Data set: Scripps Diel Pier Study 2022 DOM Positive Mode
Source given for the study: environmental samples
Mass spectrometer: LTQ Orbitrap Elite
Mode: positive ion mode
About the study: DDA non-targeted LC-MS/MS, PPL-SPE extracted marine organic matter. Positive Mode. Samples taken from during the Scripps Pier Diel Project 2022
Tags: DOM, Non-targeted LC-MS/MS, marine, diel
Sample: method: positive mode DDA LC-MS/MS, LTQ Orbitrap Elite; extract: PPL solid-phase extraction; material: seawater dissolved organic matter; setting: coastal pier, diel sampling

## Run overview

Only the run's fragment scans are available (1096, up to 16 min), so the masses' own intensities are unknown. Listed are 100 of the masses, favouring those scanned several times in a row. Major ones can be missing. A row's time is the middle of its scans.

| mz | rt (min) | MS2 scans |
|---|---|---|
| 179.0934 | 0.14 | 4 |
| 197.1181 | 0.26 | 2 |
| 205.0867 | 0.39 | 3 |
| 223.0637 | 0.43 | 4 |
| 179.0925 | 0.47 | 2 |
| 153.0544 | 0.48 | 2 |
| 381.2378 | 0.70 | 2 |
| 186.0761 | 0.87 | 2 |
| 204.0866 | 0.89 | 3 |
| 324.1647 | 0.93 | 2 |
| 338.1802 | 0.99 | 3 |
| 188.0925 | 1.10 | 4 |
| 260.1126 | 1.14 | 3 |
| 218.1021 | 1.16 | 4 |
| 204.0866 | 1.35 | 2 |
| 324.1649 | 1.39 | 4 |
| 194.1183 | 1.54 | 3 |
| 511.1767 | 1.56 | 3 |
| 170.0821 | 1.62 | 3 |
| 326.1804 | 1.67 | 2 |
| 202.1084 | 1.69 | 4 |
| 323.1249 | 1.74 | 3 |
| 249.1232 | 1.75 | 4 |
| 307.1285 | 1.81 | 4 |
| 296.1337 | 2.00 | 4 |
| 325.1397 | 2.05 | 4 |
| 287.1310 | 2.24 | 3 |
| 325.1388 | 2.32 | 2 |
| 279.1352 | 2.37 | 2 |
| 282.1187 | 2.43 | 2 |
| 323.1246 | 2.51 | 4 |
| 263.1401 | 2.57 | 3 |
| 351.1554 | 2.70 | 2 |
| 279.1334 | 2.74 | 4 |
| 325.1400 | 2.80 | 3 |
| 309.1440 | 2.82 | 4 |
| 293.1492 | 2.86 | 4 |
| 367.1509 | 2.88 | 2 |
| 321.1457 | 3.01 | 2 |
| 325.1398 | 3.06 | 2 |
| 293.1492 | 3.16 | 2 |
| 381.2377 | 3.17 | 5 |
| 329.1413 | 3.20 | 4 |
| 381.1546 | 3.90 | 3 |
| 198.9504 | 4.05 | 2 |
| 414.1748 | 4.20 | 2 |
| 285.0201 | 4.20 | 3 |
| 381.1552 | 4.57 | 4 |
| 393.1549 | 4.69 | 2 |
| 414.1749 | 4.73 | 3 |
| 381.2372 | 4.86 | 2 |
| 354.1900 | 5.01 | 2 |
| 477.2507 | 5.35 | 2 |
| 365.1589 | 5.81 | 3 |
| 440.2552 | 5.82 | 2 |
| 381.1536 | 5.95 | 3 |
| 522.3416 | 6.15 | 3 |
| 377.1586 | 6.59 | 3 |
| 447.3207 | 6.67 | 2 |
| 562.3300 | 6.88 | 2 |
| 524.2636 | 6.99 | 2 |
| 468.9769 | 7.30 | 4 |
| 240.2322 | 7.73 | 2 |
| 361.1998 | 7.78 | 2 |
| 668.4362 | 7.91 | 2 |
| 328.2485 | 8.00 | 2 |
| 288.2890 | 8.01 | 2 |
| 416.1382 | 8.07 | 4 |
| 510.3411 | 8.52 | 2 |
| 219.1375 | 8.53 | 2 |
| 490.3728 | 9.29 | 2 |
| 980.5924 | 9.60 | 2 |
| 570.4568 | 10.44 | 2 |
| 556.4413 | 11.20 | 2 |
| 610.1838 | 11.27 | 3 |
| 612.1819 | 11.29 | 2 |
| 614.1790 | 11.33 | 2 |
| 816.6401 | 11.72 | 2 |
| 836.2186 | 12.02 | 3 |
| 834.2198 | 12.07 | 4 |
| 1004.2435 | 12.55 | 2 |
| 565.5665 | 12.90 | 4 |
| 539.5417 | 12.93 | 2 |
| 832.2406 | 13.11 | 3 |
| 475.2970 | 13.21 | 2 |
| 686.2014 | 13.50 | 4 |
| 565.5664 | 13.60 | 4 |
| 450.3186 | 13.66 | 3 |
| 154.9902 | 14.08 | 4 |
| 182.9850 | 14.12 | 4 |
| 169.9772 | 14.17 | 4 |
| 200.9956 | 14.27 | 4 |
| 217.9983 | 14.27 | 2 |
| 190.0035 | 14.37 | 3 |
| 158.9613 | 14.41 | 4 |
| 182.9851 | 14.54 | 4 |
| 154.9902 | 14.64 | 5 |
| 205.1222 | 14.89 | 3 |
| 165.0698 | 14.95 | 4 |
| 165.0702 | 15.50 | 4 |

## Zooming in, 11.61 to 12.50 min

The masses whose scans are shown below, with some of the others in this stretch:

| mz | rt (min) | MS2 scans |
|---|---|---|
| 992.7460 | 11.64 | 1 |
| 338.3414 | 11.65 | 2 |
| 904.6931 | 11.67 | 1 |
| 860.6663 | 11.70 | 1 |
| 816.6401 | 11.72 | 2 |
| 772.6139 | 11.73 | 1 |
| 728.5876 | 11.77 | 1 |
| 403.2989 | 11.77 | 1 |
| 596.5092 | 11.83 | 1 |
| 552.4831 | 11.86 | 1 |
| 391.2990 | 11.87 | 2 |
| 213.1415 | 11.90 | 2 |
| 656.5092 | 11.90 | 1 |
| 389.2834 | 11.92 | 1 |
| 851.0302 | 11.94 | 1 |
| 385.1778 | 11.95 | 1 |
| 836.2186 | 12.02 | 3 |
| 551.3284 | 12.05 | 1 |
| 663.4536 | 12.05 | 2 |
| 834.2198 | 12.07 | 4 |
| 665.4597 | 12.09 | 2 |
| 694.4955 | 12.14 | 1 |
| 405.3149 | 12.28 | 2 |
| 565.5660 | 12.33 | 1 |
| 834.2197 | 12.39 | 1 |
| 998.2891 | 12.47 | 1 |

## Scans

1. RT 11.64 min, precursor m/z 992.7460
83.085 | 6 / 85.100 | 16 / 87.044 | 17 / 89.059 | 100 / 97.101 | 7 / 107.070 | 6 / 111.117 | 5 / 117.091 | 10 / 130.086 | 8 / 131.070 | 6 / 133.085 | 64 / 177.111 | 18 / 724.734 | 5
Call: [M+NH4]+ of C50H102O17; a weak lead is CCCCCCCCCCCCCCCCCCOCCOCCOCCOCCOCCOCCOCCOCCOCCOCCOCCOCCOCCOCCOCCOCCO or something close to it.
Peaks:
177.111 C8H17O4+
133.085 C6H13O3+
131.070 C6H11O3+
117.091 C6H13O2+
111.117 C8H15+
107.070 C4H11O3+
97.101 C7H13+
89.059 C4H9O2+
87.044 C4H7O2+
85.100 C6H13+
83.085 C6H11+

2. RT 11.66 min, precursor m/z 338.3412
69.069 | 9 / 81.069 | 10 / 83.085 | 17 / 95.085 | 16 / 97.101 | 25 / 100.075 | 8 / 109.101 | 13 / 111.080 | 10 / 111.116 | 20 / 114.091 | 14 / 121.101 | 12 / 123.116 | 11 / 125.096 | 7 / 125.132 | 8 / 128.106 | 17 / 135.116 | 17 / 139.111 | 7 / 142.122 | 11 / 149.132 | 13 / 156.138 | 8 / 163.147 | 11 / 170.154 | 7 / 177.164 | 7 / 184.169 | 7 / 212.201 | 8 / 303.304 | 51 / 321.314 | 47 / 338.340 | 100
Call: Ion C22H44NO+, likely [M+H]+ of C22H43NO; structure open. Likely class: Fatty Acyls.
Peaks:
338.340 precursor
321.314 C22H41O+
303.304 C22H39+
212.201 C13H26NO+
184.169 C11H22NO+
177.164 C13H21+
170.154 C10H20NO+
163.147 C12H19+
156.138 C9H18NO+
149.132 C11H17+
142.122 C8H16NO+
139.111 C9H15O+
135.116 C10H15+
128.106 C7H14NO+
125.132 C9H17+
125.096 C8H13O+
123.116 C9H15+
121.101 C9H13+
114.091 C6H12NO+
111.116 C8H15+
111.080 C7H11O+
109.101 C8H13+
100.075 C5H10NO+
97.101 C7H13+
95.085 C7H11+
83.085 C6H11+
81.069 C6H9+
69.069 C5H9+

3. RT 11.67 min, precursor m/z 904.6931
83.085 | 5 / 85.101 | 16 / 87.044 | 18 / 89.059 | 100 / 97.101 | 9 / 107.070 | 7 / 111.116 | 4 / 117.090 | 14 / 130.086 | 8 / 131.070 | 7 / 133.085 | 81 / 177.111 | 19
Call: Ion C46H98NO15+, likely [M+NH4]+ of C46H94O15; structure open. Likely class: Organooxygen compounds.
Structure candidates for C46H94O15 [M+NH4]+, most likely first:
CCCCCCCCCCCCCCCCCCOCCOCCOCCOCCOCCOCCOCCOCCOCCOCCOCCOCCOCCOCCO 0.48
other 0.52
Peaks:
177.111 C8H17O4+
133.085 C6H13O3+
131.070 C6H11O3+
117.090 C6H13O2+
111.116 C8H15+
107.070 C4H11O3+
97.101 C7H13+
89.059 C4H9O2+
87.044 C4H7O2+
85.101 C6H13+
83.085 C6H11+

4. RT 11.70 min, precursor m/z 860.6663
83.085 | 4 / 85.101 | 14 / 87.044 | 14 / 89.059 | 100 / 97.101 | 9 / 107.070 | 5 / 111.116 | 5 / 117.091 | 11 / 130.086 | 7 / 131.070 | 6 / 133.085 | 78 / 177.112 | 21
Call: [M+NH4]+ of C44H90O14; a weak lead is CCCCCCCCCCCCCCCCCCOCCOCCOCCOCCOCCOCCOCCOCCOCCOCCOCCOCCOCCO or something close to it. Likely class: Organooxygen compounds.
Peaks:
177.112 C8H17O4+
133.085 C6H13O3+
131.070 C6H11O3+
117.091 C6H13O2+
111.116 C8H15+
107.070 C4H11O3+
97.101 C7H13+
89.059 C4H9O2+
87.044 C4H7O2+
85.101 C6H13+
83.085 C6H11+

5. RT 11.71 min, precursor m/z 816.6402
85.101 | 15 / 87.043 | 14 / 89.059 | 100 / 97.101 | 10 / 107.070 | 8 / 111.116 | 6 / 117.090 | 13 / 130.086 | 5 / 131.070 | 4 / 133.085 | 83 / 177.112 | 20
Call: Ion C42H90NO13+, likely [M+NH4]+ of C42H86O13; structure open. Likely class: Organooxygen compounds.
Peaks:
177.112 C8H17O4+
133.085 C6H13O3+
131.070 C6H11O3+
117.090 C6H13O2+
111.116 C8H15+
107.070 C4H11O3+
97.101 C7H13+
89.059 C4H9O2+
87.043 C4H7O2+
85.101 C6H13+

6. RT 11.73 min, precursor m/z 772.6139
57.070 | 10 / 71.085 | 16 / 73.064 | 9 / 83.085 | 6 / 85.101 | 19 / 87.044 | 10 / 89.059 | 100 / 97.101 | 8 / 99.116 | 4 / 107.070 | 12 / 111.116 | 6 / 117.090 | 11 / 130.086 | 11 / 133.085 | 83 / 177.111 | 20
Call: [M+NH4]+ of C40H82O12; a weak lead is CCCCCCCCCCCCCCCCCCOCCOCCOCCOCCOCCOCCOCCOCCOCCOCCOCCO or something close to it. Likely class: Organooxygen compounds.
Peaks:
177.111 C8H17O4+
133.085 C6H13O3+
117.090 C6H13O2+
111.116 C8H15+
107.070 C4H11O3+
99.116 C7H15+
97.101 C7H13+
89.059 C4H9O2+
87.044 C4H7O2+
85.101 C6H13+
83.085 C6H11+
73.064 C4H9O+
71.085 C5H11+
57.070 C4H9+

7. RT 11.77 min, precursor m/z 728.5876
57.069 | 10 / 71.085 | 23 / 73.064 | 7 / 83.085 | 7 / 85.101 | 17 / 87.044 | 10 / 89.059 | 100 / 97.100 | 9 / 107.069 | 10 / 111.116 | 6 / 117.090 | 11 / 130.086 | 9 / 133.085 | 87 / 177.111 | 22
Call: [M+NH4]+ of C38H78O11; a weak lead is CCCCCCCCCCCCCCCCCCOCCOCCOCCOCCOCCOCCOCCOCCOCCOCCO or something close to it. Likely class: Organooxygen compounds.
Peaks:
117.090 C6H13O2+
111.116 C8H15+
107.069 C4H11O3+
97.100 C7H13+
87.044 C4H7O2+
85.101 C6H13+
83.085 C6H11+
73.064 C4H9O+
71.085 C5H11+
57.069 C4H9+

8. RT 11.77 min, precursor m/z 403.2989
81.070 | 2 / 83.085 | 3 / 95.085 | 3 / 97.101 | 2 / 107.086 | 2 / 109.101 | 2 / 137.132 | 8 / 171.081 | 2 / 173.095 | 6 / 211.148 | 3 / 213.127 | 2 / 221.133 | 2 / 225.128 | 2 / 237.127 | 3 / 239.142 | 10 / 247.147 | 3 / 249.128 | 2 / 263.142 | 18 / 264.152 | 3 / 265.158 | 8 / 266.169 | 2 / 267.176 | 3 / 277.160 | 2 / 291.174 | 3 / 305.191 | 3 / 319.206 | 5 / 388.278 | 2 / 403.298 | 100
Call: Ranked ion formulas (unconfirmed): C29H39O+ 0.89. If C29H39O+: assigned ions: 319.206 C23H27O+, 291.174 C21H23O+, 265.158 C19H21O+, 263.142 C19H19O+, 247.147 C19H19+, 239.142 C17H19O+, 237.127 C17H17O+, 213.127 C15H17O+, 173.095 C12H13O+, 137.132 C10H17+, 109.101 C8H13+, 107.086 C8H11+, 97.101 C7H13+, 95.085 C7H11+, 83.085 C6H11+, 81.070 C6H9+.

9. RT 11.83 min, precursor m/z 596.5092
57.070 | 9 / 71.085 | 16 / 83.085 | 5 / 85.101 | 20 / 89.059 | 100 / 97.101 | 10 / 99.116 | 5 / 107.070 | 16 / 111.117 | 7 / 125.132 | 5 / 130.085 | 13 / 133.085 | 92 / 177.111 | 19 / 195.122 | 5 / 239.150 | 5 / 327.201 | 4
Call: Ion C32H70NO8+, likely [M+NH4]+ of C32H66O8; structure open. Likely class: Organooxygen compounds.
Structure candidates for C32H66O8 [M+NH4]+, most likely first:
CCCCCCCCCCCCCCCCCCOCCOCCOCCOCCOCCOCCOCCO 0.51
other 0.49
Peaks:
327.201 C14H31O8+
195.122 C8H19O5+
125.132 C9H17+
111.117 C8H15+
107.070 C4H11O3+
99.116 C7H15+
97.101 C7H13+
85.101 C6H13+
83.085 C6H11+
71.085 C5H11+
57.070 C4H9+

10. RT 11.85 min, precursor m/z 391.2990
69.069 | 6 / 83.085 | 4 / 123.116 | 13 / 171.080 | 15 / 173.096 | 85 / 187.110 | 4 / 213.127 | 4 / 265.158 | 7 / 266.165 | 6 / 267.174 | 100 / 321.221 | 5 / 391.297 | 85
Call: Best ion formula, uncertain: C28H39O+.
Peaks:
391.297 precursor
321.221 C23H29O+
267.174 C19H23O+
265.158 C19H21O+
213.127 C15H17O+
187.110 C13H15O+
173.096 C12H13O+
171.080 C12H11O+
123.116 C9H15+
83.085 C6H11+
69.069 C5H9+

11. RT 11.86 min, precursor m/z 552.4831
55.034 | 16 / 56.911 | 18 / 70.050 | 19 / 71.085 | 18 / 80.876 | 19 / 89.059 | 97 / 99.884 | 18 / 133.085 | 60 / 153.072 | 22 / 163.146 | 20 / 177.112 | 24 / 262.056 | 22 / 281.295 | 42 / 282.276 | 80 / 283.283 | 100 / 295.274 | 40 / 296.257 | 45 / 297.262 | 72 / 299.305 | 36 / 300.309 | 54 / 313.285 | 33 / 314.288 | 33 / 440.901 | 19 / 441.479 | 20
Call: Best ion formula, uncertain: C30H66NO7+. Much of the strong signal is not assigned to this ion.

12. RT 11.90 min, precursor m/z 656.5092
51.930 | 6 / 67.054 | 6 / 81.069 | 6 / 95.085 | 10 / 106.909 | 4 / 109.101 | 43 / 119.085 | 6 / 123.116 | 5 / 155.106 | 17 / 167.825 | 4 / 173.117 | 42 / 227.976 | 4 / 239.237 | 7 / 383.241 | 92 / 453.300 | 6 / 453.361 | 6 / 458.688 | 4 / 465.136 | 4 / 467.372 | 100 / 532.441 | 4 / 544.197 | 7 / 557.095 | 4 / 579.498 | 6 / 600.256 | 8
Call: Best ion formula, uncertain: C37H70NO8+.
Peaks:
579.498 C36H67O5+
467.372 C28H51O5+
383.241 C21H35O6+
239.237 C16H31O+
173.117 C9H17O3+
155.106 C9H15O2+
123.116 C9H15+
119.085 C9H11+
109.101 C8H13+
95.085 C7H11+
81.069 C6H9+
67.054 C5H7+

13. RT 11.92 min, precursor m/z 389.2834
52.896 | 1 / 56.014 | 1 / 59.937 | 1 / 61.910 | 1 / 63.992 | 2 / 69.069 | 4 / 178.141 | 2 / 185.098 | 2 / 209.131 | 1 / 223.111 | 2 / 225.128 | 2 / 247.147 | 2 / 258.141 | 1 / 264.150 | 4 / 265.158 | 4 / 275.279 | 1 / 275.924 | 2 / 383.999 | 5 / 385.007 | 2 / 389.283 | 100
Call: Best ion formula, uncertain: C28H37O+. This scan alone may not settle the call.

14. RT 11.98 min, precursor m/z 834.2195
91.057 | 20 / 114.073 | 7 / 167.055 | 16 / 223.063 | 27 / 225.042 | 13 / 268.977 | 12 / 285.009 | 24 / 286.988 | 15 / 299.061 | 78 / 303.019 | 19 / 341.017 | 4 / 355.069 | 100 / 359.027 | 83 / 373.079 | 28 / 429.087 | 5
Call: Likely siloxane background ion.

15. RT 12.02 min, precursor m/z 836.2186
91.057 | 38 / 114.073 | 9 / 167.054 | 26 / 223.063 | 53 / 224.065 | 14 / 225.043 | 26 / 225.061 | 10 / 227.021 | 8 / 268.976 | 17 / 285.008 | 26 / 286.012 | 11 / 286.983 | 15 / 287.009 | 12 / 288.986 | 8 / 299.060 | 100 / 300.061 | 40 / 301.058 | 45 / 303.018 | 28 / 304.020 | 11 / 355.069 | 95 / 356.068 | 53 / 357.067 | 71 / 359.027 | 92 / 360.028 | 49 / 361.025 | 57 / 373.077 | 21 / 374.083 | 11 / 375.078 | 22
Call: Likely siloxane background ion.

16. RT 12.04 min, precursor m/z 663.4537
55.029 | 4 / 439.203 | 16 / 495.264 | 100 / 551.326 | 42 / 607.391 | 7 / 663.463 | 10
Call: Likely Tris(2,4-di-tert-butylphenyl)phosphate, CC(C)(C)c1ccc(OP(=O)(Oc2ccc(C(C)(C)C)cc2C(C)(C)C)Oc2ccc(C(C)(C)C)cc2C(C)(C)C)c(C(C)(C)C)c1 (C42H63O4P, [M+H]+). Likely class: Organic phosphoric acids and derivatives.
Structure candidates for C42H63O4P [M+H]+, most likely first:
Tris(2,4-di-tert-butylphenyl)phosphate, CC(C)(C)c1ccc(OP(=O)(Oc2ccc(C(C)(C)C)cc2C(C)(C)C)Oc2ccc(C(C)(C)C)cc2C(C)(C)C)c(C(C)(C)C)c1 0.79
tris(3,5-ditert-butylphenyl) phosphate, CC(C)(C)c1cc(OP(=O)(Oc2cc(C(C)(C)C)cc(C(C)(C)C)c2)Oc2cc(C(C)(C)C)cc(C(C)(C)C)c2)cc(C(C)(C)C)c1 0.04
other 0.17
Peaks:
551.326 C34H48O4P+
495.264 C30H40O4P+
439.203 C26H32O4P+

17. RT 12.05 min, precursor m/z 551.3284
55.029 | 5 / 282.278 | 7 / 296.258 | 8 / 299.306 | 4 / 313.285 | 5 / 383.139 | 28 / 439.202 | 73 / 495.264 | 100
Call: Tentatively bis(2,4-ditert-butylphenyl) phenyl phosphate, CC(C)(C)c1ccc(OP(=O)(Oc2ccccc2)Oc2ccc(C(C)(C)C)cc2C(C)(C)C)c(C(C)(C)C)c1 (C34H47O4P, [M+H]+). Likely class: Organic phosphoric acids and derivatives.
Structure candidates for C34H47O4P [M+H]+, most likely first:
bis(2,4-ditert-butylphenyl) phenyl phosphate, CC(C)(C)c1ccc(OP(=O)(Oc2ccccc2)Oc2ccc(C(C)(C)C)cc2C(C)(C)C)c(C(C)(C)C)c1 0.54
other 0.46
Peaks:
495.264 C30H40O4P+
439.202 C26H32O4P+
383.139 C22H24O4P+

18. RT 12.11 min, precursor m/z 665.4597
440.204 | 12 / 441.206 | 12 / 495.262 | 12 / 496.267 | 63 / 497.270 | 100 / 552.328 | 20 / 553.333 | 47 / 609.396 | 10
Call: Best ion formula, uncertain: C42H64O4P+. What was isolated is the M+2 isotope of that ion.

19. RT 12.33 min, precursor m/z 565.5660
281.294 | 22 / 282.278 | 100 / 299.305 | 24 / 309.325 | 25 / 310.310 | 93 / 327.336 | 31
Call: [M+H]+ of C36H72N2O2; probably N-[2-(hexadecanoylamino)ethyl]octadecanamide, CCCCCCCCCCCCCCCCCC(=O)NCCNC(=O)CCCCCCCCCCCCCCC or a near isomer. Likely class: Fatty Acyls.
Peaks:
327.336 C20H43N2O+
310.310 C20H40NO+
309.325 C20H41N2+
299.305 C18H39N2O+
282.278 C18H36NO+
281.294 C18H37N2+

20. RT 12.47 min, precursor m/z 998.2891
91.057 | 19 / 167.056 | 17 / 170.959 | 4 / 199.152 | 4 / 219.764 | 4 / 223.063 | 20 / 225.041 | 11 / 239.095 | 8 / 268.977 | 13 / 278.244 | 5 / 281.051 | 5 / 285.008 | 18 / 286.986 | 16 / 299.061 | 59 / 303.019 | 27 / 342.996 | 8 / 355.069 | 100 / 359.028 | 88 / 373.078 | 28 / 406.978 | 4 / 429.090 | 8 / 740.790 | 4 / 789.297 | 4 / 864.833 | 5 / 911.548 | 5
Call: Likely siloxane background ion.

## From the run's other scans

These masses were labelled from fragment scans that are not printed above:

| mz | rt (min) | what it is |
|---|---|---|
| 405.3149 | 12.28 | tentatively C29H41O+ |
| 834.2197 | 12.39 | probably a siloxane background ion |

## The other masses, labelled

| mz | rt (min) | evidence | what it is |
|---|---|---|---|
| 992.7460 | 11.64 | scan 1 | tentatively CCCCCCCCCCCCCCCCCCOCCOCCOCCOCCOCCOCCOCCOCCOCCOCCOCCOCCOCCOCCOCCOCCO or an isomer, C50H102O17 [M+NH4]+, usually a lab contaminant |
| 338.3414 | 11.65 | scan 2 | probably C22H43NO [M+H]+ |
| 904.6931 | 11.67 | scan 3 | probably C46H94O15 [M+NH4]+ |
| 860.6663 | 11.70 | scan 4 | tentatively CCCCCCCCCCCCCCCCCCOCCOCCOCCOCCOCCOCCOCCOCCOCCOCCOCCOCCOCCO or an isomer, C44H90O14 [M+NH4]+, usually a lab contaminant |
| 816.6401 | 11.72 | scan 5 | probably C42H86O13 [M+NH4]+ |
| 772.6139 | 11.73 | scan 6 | tentatively CCCCCCCCCCCCCCCCCCOCCOCCOCCOCCOCCOCCOCCOCCOCCOCCOCCO or an isomer, C40H82O12 [M+NH4]+, usually a lab contaminant |
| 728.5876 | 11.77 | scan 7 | tentatively CCCCCCCCCCCCCCCCCCOCCOCCOCCOCCOCCOCCOCCOCCOCCOCCO or an isomer, C38H78O11 [M+NH4]+, usually a lab contaminant |
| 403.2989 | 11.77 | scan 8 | unknown |
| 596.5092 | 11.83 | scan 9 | probably C32H66O8 [M+NH4]+ |
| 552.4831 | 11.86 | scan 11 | tentatively C30H66NO7+ (the spectrum may be mixed) |
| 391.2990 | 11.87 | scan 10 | tentatively C28H39O+ |
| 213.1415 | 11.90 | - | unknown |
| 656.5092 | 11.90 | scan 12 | tentatively C37H70NO8+ |
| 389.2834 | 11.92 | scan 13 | tentatively C28H37O+ |
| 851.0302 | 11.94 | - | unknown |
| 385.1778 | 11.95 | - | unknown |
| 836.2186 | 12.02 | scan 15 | probably a siloxane background ion |
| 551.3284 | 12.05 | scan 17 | tentatively bis(2,4-ditert-butylphenyl) phenyl phosphate, C34H47O4P [M+H]+, usually a lab contaminant |
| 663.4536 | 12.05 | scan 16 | likely Tris(2,4-di-tert-butylphenyl)phosphate, C42H63O4P [M+H]+, usually a lab contaminant |
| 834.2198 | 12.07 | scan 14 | probably a siloxane background ion |
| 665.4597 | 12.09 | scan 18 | perhaps an isotope peak of C42H64O4P+ |
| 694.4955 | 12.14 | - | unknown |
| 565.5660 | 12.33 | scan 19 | likely N-[2-(hexadecanoylamino)ethyl]octadecanamide or an isomer, C36H72N2O2 [M+H]+, usually a lab contaminant |
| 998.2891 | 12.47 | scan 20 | probably a siloxane background ion |